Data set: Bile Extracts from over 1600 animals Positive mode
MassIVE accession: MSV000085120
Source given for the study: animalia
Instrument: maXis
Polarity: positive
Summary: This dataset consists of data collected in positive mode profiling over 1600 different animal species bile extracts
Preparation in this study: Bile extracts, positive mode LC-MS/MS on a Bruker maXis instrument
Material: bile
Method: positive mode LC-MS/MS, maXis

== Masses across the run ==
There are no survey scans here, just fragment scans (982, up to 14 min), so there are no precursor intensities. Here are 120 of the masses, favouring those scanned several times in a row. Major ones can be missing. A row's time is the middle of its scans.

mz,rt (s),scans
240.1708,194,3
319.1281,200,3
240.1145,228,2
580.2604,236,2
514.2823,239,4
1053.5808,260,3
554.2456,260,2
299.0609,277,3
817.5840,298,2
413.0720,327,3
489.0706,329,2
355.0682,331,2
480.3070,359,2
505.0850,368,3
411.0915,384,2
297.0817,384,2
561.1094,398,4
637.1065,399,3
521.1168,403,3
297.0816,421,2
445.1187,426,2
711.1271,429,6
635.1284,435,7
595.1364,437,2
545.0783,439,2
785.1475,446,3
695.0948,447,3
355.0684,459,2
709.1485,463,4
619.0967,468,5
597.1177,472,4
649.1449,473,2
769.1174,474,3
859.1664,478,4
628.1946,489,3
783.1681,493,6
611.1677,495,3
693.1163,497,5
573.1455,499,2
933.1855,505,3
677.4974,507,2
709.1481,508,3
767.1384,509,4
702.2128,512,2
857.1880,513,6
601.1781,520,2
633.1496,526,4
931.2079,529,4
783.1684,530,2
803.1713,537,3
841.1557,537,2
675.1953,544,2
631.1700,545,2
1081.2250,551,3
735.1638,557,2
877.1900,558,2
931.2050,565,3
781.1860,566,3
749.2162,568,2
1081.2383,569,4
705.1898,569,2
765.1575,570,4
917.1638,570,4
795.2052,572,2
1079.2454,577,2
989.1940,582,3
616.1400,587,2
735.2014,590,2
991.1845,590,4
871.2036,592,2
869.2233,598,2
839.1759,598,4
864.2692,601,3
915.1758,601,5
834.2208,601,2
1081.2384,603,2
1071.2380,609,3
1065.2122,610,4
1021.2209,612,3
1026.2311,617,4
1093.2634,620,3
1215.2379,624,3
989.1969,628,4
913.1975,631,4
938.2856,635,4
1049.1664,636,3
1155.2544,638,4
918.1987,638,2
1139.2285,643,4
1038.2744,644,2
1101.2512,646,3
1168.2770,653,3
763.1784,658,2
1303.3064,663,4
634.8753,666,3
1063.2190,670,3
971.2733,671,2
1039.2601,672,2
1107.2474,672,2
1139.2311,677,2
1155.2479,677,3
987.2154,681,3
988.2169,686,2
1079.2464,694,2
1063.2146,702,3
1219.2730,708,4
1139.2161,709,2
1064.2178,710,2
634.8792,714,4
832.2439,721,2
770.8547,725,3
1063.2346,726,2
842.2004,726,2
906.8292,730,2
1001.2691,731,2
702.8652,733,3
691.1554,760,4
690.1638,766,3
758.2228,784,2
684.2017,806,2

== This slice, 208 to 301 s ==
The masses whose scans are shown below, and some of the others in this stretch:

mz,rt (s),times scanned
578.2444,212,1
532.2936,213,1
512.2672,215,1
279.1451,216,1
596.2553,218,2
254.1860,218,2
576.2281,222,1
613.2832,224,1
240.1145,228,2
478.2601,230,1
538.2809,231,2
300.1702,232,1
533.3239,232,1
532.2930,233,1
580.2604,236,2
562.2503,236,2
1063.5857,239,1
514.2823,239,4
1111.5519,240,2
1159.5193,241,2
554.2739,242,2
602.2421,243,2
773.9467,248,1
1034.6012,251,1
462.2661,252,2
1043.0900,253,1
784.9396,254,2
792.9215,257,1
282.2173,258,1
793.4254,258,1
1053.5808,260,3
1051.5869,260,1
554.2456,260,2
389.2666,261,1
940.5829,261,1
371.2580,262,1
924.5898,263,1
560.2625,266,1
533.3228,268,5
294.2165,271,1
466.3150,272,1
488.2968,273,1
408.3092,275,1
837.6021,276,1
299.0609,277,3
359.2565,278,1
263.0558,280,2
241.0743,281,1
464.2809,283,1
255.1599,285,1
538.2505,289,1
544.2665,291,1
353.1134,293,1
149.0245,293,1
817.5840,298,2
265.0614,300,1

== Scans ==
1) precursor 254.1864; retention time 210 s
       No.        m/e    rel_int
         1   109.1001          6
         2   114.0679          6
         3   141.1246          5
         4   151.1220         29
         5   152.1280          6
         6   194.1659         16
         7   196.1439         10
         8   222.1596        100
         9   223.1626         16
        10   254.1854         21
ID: Likely formula C13H23N3O2 ([M+H]+, ion C13H24N3O2+).
Peak assignments:
254.1854 = C13H24N3O2+ (precursor)
222.1596 = C12H20N3O+ (CH4O lost)
196.1439 = C10H18N3O+ (C3H6O lost)
194.1659 = C11H20N3+ (C2H4O2 lost)
151.1220 = C9H15N2+
109.1001 = C8H13+

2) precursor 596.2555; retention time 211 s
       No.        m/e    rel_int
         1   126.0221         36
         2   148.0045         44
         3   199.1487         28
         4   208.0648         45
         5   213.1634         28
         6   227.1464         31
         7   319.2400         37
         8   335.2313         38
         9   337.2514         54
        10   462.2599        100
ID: Composition C26H46NO10S2+; not identified further. Likely class: Steroids and steroid derivatives.
Peak assignments:
337.2514 = C24H33O+
319.2400 = C24H31+
227.1464 = C13H23OS+
213.1634 = C16H21+
208.0648 = C7H14NO4S+
199.1487 = C15H19+
126.0221 = C2H8NO3S+

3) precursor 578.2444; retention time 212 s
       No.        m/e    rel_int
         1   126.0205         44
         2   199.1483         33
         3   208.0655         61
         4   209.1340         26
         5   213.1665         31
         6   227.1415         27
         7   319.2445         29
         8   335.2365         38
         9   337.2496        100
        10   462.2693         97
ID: Tentatively 3-Sulfocholyltaurine, CC(CCC(=O)NCCS(=O)(=O)O)C1CCC2C3C(O)CC4CC(OS(=O)(=O)O)CCC4(C)C3CC(O)C12C or a related isomer (C26H45NO10S2, [M+H-H2O]+). Likely class: Steroids and steroid derivatives.
Peak assignments:
337.2496 = C24H33O+
335.2365 = C24H31O+
319.2445 = C21H35S+
227.1415 = C16H19O+
213.1665 = C13H25S+
209.1340 = C13H21S+
199.1483 = C15H19+
126.0205 = C2H8NO3S+
Possible structures (probability):
3-Sulfocholyltaurine, CC(CCC(=O)NCCS(=O)(=O)O)C1CCC2C3C(O)CC4CC(OS(=O)(=O)O)CCC4(C)C3CC(O)C12C as [M+H-H2O]+ 37%
CC(CCC(=O)NCCS(=O)(=O)O)C1CCC2C3C(O)C=C4CC(OS(=O)(=O)O)CCC4(C)C3CCC12C as [M+H]+ 6%
CC(CCC(=O)NCCS(=O)(=O)O)C1CCC2C3C(OS(=O)(=O)O)CC4CC(O)CCC4(C)C3CC(O)C12C as [M+H-H2O]+ 5%
other 52%

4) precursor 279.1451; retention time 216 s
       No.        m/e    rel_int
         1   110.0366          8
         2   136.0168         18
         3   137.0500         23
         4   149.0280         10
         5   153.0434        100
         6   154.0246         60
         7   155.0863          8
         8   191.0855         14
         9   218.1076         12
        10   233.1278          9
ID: Tentative formulas, best first: C13H19N4O3+, score 0.19.

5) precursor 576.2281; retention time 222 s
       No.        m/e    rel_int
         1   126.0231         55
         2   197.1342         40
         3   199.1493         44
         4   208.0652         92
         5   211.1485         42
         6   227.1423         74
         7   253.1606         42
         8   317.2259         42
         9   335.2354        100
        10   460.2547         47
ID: Ion formula probably C26H42NO9S2+. Likely class: Steroids and steroid derivatives. A better scan would help confirm this.
Peak assignments:
335.2354 = C24H31O+
317.2259 = C24H29+
253.1606 = C15H25OS+
227.1423 = C16H19O+
211.1485 = C16H19+
199.1493 = C15H19+
197.1342 = C12H21S+
126.0231 = C2H8NO3S+

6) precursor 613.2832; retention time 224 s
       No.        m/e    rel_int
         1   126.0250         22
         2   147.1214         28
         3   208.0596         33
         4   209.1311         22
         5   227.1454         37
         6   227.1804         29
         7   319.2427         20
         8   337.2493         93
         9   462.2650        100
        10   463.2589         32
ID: Ion formula probably C26H49N2O10S2+.
Peak assignments:
227.1804 = C17H23+
227.1454 = C13H23OS+
208.0596 = C10H10NO4+
Possible structures for C26H45NO10S2 [M+NH4]+ (probability):
3-Sulfocholyltaurine, CC(CCC(=O)NCCS(=O)(=O)O)C1CCC2C3C(O)CC4CC(OS(=O)(=O)O)CCC4(C)C3CC(O)C12C 36%
CC(CCC(=O)NCCS(=O)(=O)O)C1CCC2C3C(OS(=O)(=O)O)CC4CC(O)CCC4(C)C3CC(O)C12C 8%
other 56%

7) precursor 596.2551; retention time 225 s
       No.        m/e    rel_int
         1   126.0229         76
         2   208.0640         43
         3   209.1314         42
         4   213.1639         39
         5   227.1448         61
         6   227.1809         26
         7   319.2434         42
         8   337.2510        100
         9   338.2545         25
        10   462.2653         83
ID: Tentatively 3-Sulfocholyltaurine, CC(CCC(=O)NCCS(=O)(=O)O)C1CCC2C3C(O)CC4CC(OS(=O)(=O)O)CCC4(C)C3CC(O)C12C or a related isomer (C26H45NO10S2, [M+H]+). Likely class: Steroids and steroid derivatives.
Peak assignments:
337.2510 = C24H33O+
227.1448 = C13H23OS+
213.1639 = C16H21+
209.1314 = C16H17+
208.0640 = C7H14NO4S+
126.0229 = C2H8NO3S+
Possible structures for C26H45NO10S2 [M+H]+ (probability):
3-Sulfocholyltaurine, CC(CCC(=O)NCCS(=O)(=O)O)C1CCC2C3C(O)CC4CC(OS(=O)(=O)O)CCC4(C)C3CC(O)C12C 40%
CC(CCC(=O)NCCS(=O)(=O)O)C1CCC2C3C(OS(=O)(=O)O)CC4CC(O)CCC4(C)C3CC(O)C12C 13%
CC(CCC(=O)NCCS(=O)(=O)O)C1CCC2C3C(OS(=O)(=O)O)C(O)C4CC(O)CCC4(C)C3CCC12C 6%
other 41%

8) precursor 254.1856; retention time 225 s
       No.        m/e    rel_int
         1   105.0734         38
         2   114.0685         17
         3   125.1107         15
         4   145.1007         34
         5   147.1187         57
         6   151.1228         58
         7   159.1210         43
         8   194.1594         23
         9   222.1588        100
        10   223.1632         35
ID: Precursor loses CH4O to 222.1588. Low-mass fragments fit 151.1228 C9H15N2+, 145.1007 C11H13+.

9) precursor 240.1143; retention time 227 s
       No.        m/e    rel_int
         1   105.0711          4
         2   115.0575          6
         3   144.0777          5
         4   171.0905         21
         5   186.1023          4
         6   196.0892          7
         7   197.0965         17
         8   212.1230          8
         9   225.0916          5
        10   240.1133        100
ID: No annotation.

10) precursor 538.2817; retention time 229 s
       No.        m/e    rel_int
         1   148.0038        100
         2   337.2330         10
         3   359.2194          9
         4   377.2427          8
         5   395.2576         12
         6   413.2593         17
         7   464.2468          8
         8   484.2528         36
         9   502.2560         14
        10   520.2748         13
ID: Likely formula C26H45NO7S ([M+Na]+, ion C26H45NNaO7S+). Likely class: Steroids and steroid derivatives.
Peak assignments:
337.2330 = C18H34NaO4+
Possible structures for C26H45NO7S [M+Na]+ (probability):
taurohyocholic acid, CC(CCC(=O)NCCS(=O)(=O)O)C1CCC2C3C(O)C(O)C4CC(O)CCC4(C)C3CCC12C 8%
CC(CCC(=O)NCCS(=O)(=O)O)C1CCC2C3CC(O)C4CC(O)CCC4(C)C3CC(O)C12C 8%
Taurocholic acid, CC(CCC(=O)NCCS(=O)(=O)O)C1CCC2C3C(O)CC4CC(O)CCC4(C)C3CC(O)C12C 6%
other 78%

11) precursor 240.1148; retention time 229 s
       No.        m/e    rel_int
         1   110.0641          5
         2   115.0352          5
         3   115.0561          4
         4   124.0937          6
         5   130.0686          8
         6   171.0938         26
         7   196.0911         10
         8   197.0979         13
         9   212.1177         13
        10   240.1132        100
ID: Unassigned.

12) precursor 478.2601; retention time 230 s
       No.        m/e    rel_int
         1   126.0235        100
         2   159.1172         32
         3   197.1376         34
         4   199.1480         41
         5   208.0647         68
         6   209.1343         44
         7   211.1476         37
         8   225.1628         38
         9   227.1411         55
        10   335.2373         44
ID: Composition C26H40NO5S+; not identified further. Likely class: Steroids and steroid derivatives. May be an in-source fragment.
Peak assignments:
227.1411 = C16H19O+
225.1628 = C17H21+
211.1476 = C16H19+
209.1343 = C13H21S+
208.0647 = C7H14NO4S+
199.1480 = C15H19+
159.1172 = C12H15+

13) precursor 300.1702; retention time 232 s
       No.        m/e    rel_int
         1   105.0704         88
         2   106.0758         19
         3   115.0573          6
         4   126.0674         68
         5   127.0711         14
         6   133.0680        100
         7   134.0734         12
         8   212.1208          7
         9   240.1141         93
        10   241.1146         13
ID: Ion formula probably C17H22N3O2+.
Peak assignments:
105.0704 = C8H9+

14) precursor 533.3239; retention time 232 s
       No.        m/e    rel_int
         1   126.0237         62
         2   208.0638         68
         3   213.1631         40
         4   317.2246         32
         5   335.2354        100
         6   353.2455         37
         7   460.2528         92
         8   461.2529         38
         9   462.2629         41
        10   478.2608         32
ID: Appears at about the same time as scan 10, and the two masses fit one molecule, C26H45NO7S, as [M+Na]+ there and [M+NH4]+ here. Tentatively Taurocholic acid, CC(CCC(=O)NCCS(=O)(=O)O)C1CCC2C3C(O)CC4CC(O)CCC4(C)C3CC(O)C12C or a related isomer (C26H45NO7S, [M+NH4]+). A better scan would help confirm this.
Peak assignments:
461.2529 = C23H41O7S+ (C3H8N2 lost)
317.2246 = C16H33N2O2S+
213.1631 = C16H21+
208.0638 = C7H14NO4S+

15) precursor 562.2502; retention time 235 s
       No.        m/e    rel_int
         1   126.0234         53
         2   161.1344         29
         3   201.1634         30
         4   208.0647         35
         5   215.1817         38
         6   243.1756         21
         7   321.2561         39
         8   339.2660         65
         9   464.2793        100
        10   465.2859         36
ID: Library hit: CC(CCC(=O)NCCS(=O)(=O)O)C1CCC2C3CCC4CC(OS(=O)(=O)O)CCC4(C)C3CC(O)C12C; C26H45NO9S2; [M+H-H2O]+. Regioisomers cannot be ruled out by MS2.
Peak assignments:
465.2859 = C26H41O7+ (H3NOS2 lost)
339.2660 = C24H35O+
321.2561 = C24H33+
215.1817 = C13H27S+
208.0647 = C7H14NO4S+
201.1634 = C15H21+
161.1344 = C9H21S+

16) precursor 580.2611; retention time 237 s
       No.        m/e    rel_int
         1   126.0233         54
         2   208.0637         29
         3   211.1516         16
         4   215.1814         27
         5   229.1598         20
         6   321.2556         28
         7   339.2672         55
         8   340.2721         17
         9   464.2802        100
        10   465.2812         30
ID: Elutes with scan 15, and the two masses fit one molecule, C26H45NO9S2, as [M+H-H2O]+ there and [M+H]+ here. [M+H]+ of C26H45NO9S2; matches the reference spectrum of CC(CCC(=O)NCCS(=O)(=O)O)C1CCC2C3CCC4CC(OS(=O)(=O)O)CCC4(C)C3CC(O)C12C. Ambiguous: CC(CCC(=O)NCCS(=O)(=O)O)C1CCC2C3C(O)CC4CC(OS(=O)(=O)O)CCC4(C)C3CCC12C fits too.
Peak assignments:
339.2672 = C24H35O+
321.2556 = C24H33+
229.1598 = C16H21O+
215.1814 = C13H27S+
211.1516 = C13H23S+
208.0637 = C7H14NO4S+

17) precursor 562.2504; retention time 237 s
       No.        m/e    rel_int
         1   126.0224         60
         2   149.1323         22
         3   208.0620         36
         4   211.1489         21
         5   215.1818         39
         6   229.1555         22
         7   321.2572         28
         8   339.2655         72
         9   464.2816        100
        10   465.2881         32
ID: Composition C26H44NO8S2+; not identified further. Likely class: Steroids and steroid derivatives.
Peak assignments:
464.2816 = C26H42NO4S+ (H2O4S lost)
339.2655 = C24H35O+
321.2572 = C24H33+
215.1818 = C13H27S+
211.1489 = C16H19+
208.0620 = C7H14NO4S+
149.1323 = C11H17+
126.0224 = C2H8NO3S+

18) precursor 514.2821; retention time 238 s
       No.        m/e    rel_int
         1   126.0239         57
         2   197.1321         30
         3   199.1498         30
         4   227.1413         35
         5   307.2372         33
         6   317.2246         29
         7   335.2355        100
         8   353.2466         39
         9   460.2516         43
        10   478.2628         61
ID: Tentatively 7-oxo-taurodeoxycholate, CC(CCC(=O)NCCS(=O)(=O)O)C1CCC2C3C(=O)CC4CC(O)CCC4(C)C3CC(O)C12C (C26H43NO7S, [M+H]+). Likely class: Steroids and steroid derivatives.
Peak assignments:
478.2628 = C26H40NO5S+ (2 H2O lost)
460.2516 = C26H38NO4S+ (3 H2O lost)
353.2466 = C24H33O2+
335.2355 = C24H31O+
317.2246 = C24H29+
227.1413 = C16H19O+
199.1498 = C12H23S+
197.1321 = C15H17+
Possible structures for C26H43NO7S [M+H]+ (probability):
7-oxo-taurodeoxycholate, CC(CCC(=O)NCCS(=O)(=O)O)C1CCC2C3C(=O)CC4CC(O)CCC4(C)C3CC(O)C12C 52%
other 48%

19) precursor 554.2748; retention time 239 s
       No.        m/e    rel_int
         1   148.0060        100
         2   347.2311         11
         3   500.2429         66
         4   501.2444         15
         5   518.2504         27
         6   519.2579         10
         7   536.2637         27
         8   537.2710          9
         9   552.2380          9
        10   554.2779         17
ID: Tentatively CC(CC(O)C(=O)NCCS(=O)(=O)O)C1CCC2C3C(O)CC4CC(O)CCC4(C)C3CC(O)C12C or a related isomer (C26H45NO8S, [M+Na]+). Likely class: Steroids and steroid derivatives.
Peak assignments:
554.2779 = C26H45NNaO8S+ (precursor)
536.2637 = C26H43NNaO7S+ (H2O lost)
148.0060 = C4H6NO3S+
Possible structures for C26H45NO8S [M+Na]+ (probability):
CC(CC(O)C(=O)NCCS(=O)(=O)O)C1CCC2C3C(O)CC4CC(O)CCC4(C)C3CC(O)C12C 39%
CC(CC(O)C(=O)NCCS(=O)(=O)O)C1CC(O)C2C3C(O)CC4CC(O)CCC4(C)C3CCC12C 5%
other 56%

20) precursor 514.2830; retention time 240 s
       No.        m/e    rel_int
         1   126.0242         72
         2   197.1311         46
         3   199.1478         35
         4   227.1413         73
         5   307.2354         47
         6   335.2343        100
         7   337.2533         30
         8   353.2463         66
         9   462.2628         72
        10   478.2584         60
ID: Ion formula probably C26H44NO7S+. Likely class: Steroids and steroid derivatives.
Peak assignments:
478.2584 = C26H40NO5S+ (2 H2O lost)
353.2463 = C24H33O2+
335.2343 = C24H31O+
227.1413 = C16H19O+
199.1478 = C15H19+
197.1311 = C15H17+

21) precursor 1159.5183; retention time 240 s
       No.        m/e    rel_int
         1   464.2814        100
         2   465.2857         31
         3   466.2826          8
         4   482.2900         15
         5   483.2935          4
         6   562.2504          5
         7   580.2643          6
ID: Elutes with scan 15, and the two masses fit one molecule, C26H45NO9S2, as [M+H-H2O]+ there and [2M+H]+ here. Level 3: C26H45NO9S2 | [2M+H]+ | CC(CCC(=O)NCCS(=O)(=O)O)C1CCC2C3CCC4CC(OS(=O)(=O)O)CCC4(C)C3CC(O)C12C or isomer

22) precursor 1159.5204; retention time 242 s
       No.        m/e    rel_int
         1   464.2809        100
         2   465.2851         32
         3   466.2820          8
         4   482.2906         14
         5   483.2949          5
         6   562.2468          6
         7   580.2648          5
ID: Comes out with scan 15, and the two masses fit one molecule, C26H45NO9S2, as [M+H-H2O]+ there and [2M+H]+ here. [2M+H]+ of C26H45NO9S2; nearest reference CC(CCC(=O)NCCS(=O)(=O)O)C1CCC2C3CCC4CC(OS(=O)(=O)O)CCC4(C)C3CC(O)C12C, or a close isomer.

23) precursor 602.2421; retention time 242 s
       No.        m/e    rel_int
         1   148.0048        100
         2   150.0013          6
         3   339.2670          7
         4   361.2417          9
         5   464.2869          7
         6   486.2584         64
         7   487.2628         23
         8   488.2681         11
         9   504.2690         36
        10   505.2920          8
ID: C26H45NO9S2, [M+Na]+: CC(CCC(=O)NCCS(=O)(=O)O)C1CCC2C3CCC4CC(OS(=O)(=O)O)CCC4(C)C3CC(O)C12C or an isomer (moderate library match). The isomer CC(CCC(=O)NCCS(=O)(=O)O)C1CCC2C3C(O)CC4CC(OS(=O)(=O)O)CCC4(C)C3CCC12C fits about as well.
Peak assignments:
361.2417 = C19H37O4S+

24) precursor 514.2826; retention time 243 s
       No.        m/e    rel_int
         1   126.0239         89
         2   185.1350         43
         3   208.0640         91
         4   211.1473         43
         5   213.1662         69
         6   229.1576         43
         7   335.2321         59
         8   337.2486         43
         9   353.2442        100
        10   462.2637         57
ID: Composition C26H44NO7S+; not identified further. Likely class: Steroids and steroid derivatives. A better scan would help confirm this.
Peak assignments:
353.2442 = C24H33O2+
229.1576 = C16H21O+
213.1662 = C13H25S+
211.1473 = C16H19+
208.0640 = C7H14NO4S+
185.1350 = C11H21S+

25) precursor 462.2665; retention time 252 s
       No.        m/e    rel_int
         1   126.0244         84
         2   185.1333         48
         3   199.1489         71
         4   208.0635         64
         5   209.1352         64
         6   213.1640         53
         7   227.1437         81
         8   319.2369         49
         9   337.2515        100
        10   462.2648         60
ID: Ion formula probably C26H40NO4S+.
Peak assignments:
462.2648 = C26H40NO4S+ (precursor)
337.2515 = C24H33O+
227.1437 = C16H19O+
213.1640 = C16H21+
209.1352 = C13H21S+
208.0635 = C7H14NO4S+
199.1489 = C15H19+
185.1333 = C14H17+

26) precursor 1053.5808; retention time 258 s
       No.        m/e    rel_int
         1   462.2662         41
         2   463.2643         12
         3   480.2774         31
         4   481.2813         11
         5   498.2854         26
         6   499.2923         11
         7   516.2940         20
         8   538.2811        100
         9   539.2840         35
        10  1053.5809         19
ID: Composition C52H90N2NaO14S2+; not identified further. Likely class: Steroids and steroid derivatives.

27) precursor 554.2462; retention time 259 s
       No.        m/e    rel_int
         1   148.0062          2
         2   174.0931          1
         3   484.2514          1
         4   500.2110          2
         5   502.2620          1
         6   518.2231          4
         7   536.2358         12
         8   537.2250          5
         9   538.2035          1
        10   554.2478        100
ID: C28H31F3N7O2+ fits the precursor's mass; [M+H]+ of C28H30F3N7O2. Structure not assigned.
Peak assignments:
554.2478 = C28H31F3N7O2+ (precursor)
537.2250 = C28H28F3N6O2+ (NH3 lost)
536.2358 = C28H29F3N7O+ (H2O lost)
174.0931 = C8H13FNO2+

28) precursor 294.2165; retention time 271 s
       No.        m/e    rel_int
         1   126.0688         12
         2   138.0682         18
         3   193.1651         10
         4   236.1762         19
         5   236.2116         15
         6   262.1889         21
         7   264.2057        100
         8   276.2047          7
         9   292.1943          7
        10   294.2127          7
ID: Tentative formulas, best first: C16H28N3O2+, score 0.84. If right, neutral C16H27N3O2, [M+H]+. Under C16H28N3O2+: assigned ions: 276.2047 C16H26N3O+, 264.2057 C15H26N3O+, 262.1889 C15H24N3O+, 236.2116 C14H26N3+, 236.1762 C13H22N3O+. Precursor loses CH2O to 264.2057.

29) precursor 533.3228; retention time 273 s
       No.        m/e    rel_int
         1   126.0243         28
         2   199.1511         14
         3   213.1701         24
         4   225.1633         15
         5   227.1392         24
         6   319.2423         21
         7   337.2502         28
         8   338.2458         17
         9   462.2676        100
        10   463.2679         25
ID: [M+NH4]+ of C26H45NO7S: Taurocholic acid, CC(CCC(=O)NCCS(=O)(=O)O)C1CCC2C3C(O)CC4CC(O)CCC4(C)C3CC(O)C12C, or an isomer much like it. Likely class: Steroids and steroid derivatives.
Peak assignments:
463.2679 = C23H43O7S+ (C3H6N2 lost)
462.2676 = C26H40NO4S+
338.2458 = C23H32NO+
227.1392 = C11H19N2O3+
225.1633 = C17H21+
199.1511 = C12H23S+
Possible structures for C26H45NO7S [M+NH4]+ (probability):
Taurocholic acid, CC(CCC(=O)NCCS(=O)(=O)O)C1CCC2C3C(O)CC4CC(O)CCC4(C)C3CC(O)C12C 48%
CC(CCC(=O)NCCS(=O)(=O)O)C1CCC2C3(O)CCC4CC(O)CCC4(C)C3CC(O)C12C 11%
CC1CC(O)CC2CC(O)C3C(CC(O)C4(C)C(C(C)CCC(=O)NCCS(=O)(=O)O)CCC34)C12 8%
CC(CC(=O)NCCS(=O)(=O)O)CC1CCC2C3C(O)CC4CC(O)CCC4(C)C3CC(O)C12C 6%
CC(CCC(=O)NCCS(=O)(=O)O)C1CCC2C3CC(O)C4CC(O)CCC4(C)C3CC(O)C12C 4%
other 23%

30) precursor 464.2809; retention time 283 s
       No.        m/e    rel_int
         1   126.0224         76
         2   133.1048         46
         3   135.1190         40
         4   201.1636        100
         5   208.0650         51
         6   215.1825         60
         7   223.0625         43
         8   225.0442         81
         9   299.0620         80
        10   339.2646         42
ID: [M+H-2H2O]+ of C26H45NO6S: Taurochenodeoxycholic acid, CC(CCC(=O)NCCS(=O)(=O)O)C1CCC2C3C(O)CC4CC(O)CCC4(C)C3CCC12C, or an isomer much like it. Likely class: Steroids and steroid derivatives.
Peak assignments:
215.1825 = C13H27S+
208.0650 = C7H14NO4S+
201.1636 = C15H21+
133.1048 = C7H17S+
126.0224 = C2H8NO3S+
Possible structures (probability):
Taurochenodeoxycholic acid, CC(CCC(=O)NCCS(=O)(=O)O)C1CCC2C3C(O)CC4CC(O)CCC4(C)C3CCC12C as [M+H-2H2O]+ 48%
CC(CCC(=O)NCCS(=O)(=O)O)C1CCC2C3CC=C4CC(O)CCC4(C)C3CCC12C as [M+H-H2O]+ 14%
Taurodeoxycholic acid, CC(CCC(=O)NCCS(=O)(=O)O)C1CCC2C3CCC4CC(O)CCC4(C)C3CC(O)C12C as [M+H-2H2O]+ 7%
other 31%

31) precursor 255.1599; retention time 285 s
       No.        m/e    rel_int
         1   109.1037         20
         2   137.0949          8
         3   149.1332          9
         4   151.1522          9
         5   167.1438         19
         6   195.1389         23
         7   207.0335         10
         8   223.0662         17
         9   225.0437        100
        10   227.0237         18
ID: Ion formula probably C14H23O4+. A better scan would help confirm this. Much of the strong signal is not assigned to this ion.

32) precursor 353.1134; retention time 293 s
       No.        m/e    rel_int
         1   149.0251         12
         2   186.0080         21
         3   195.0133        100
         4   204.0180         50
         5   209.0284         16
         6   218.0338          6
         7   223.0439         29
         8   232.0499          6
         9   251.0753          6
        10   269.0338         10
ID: Tentative formulas, best first: C11H21N4O7S+, score 0.41.

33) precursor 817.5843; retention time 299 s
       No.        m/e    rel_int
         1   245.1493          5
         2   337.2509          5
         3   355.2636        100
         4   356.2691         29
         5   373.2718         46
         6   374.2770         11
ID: Composition C48H81O10+; not identified further. Likely class: Steroids and steroid derivatives.
Peak assignments:
373.2718 = C24H37O3+
355.2636 = C24H35O2+
337.2509 = C24H33O+

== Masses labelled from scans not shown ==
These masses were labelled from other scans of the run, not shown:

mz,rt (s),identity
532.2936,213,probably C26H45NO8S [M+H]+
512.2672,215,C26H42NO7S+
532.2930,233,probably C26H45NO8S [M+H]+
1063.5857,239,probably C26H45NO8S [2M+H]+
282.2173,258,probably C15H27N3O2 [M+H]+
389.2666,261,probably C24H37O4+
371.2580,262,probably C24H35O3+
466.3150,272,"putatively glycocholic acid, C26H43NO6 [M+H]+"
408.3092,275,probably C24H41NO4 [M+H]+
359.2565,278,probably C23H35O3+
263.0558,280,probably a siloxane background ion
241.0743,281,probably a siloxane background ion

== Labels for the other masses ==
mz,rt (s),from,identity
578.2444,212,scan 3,"tentatively 3-Sulfocholyltaurine or an isomer, C26H45NO10S2 [M+H-H2O]+"
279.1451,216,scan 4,unknown
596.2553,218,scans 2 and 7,"tentatively 3-Sulfocholyltaurine or an isomer, C26H45NO10S2 [M+H]+"
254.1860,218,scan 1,probably C13H23N3O2 [M+H]+
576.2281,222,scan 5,tentatively C26H42NO9S2+
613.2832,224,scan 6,tentatively C26H49N2O10S2+
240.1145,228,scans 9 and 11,unknown
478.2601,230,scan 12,C26H40NO5S+
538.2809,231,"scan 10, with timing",probably [M+Na]+ of the molecule that gives 533.3239 (tentatively Taurocholic acid or an isomer)
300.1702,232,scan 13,tentatively C17H22N3O2+
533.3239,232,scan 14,"tentatively Taurocholic acid or an isomer, C26H45NO7S [M+NH4]+"
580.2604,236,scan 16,"putatively CC(CCC(=O)NCCS(=O)(=O)O)C1CCC2C3CCC4CC(OS(=O)(=O)O)CCC4(C)C3CC(O)C12C or an isomer, C26H45NO9S2 [M+H]+"
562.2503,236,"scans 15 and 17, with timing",probably [M+H-H2O]+ of the molecule that gives 580.2604 (C26H45NO9S2)
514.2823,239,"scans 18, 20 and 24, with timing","tentatively 7-oxo-taurodeoxycholate, C26H43NO7S [M+H]+, though it may just be [M+H-H2O]+ of the molecule that gives 1063.5857 (C26H45NO8S)"
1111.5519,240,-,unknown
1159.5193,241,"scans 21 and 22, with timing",probably [2M+H]+ of the molecule that gives 580.2604 (C26H45NO9S2)
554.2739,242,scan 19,"tentatively CC(CC(O)C(=O)NCCS(=O)(=O)O)C1CCC2C3C(O)CC4CC(O)CCC4(C)C3CC(O)C12C or an isomer, C26H45NO8S [M+Na]+"
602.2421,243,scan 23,"tentatively CC(CCC(=O)NCCS(=O)(=O)O)C1CCC2C3CCC4CC(OS(=O)(=O)O)CCC4(C)C3CC(O)C12C or an isomer, C26H45NO9S2 [M+Na]+"
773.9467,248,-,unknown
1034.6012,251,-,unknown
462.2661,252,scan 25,tentatively C26H40NO4S+
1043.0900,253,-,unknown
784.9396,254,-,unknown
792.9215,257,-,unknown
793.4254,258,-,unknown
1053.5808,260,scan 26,C52H90N2NaO14S2+
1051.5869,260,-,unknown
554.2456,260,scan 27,probably C28H30F3N7O2 [M+H]+
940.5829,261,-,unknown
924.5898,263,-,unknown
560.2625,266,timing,probably [M+2Na-H]+ of the molecule that gives 533.3228 (Taurocholic acid or an isomer)
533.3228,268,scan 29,"Taurocholic acid or an isomer, C26H45NO7S [M+NH4]+"
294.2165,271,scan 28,unknown
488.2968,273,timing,probably [M+Na]+ of the molecule that gives 466.3150 (putatively glycocholic acid)
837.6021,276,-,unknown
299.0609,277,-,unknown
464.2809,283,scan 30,"Taurochenodeoxycholic acid or an isomer, C26H45NO6S [M+H-2H2O]+"
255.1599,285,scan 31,tentatively C14H23O4+ (the spectrum may be mixed)
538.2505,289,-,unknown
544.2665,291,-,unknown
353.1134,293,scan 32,unknown
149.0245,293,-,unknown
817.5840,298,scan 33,C48H81O10+
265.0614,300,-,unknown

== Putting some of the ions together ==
- At 232 s, 2 masses probably come from one molecule, tentatively Taurocholic acid or an isomer (C26H45NO7S): 533.3239 [M+NH4]+ and 538.2809 [M+Na]+.
- At 236 s, 3 masses probably come from one molecule, putatively CC(CCC(=O)NCCS(=O)(=O)O)C1CCC2C3CCC4CC(OS(=O)(=O)O)CCC4(C)C3CC(O)C12C or an isomer (C26H45NO9S2): 580.2604 [M+H]+, 562.2503 [M+H-H2O]+ and 1159.5193 [2M+H]+.
- At 268 s, 2 masses probably come from one molecule, Taurocholic acid or an isomer (C26H45NO7S): 533.3228 [M+NH4]+ and 560.2625 [M+2Na-H]+.
- At 272 s, 2 masses probably come from one molecule, putatively glycocholic acid (C26H43NO6): 466.3150 [M+H]+ and 488.2968 [M+Na]+.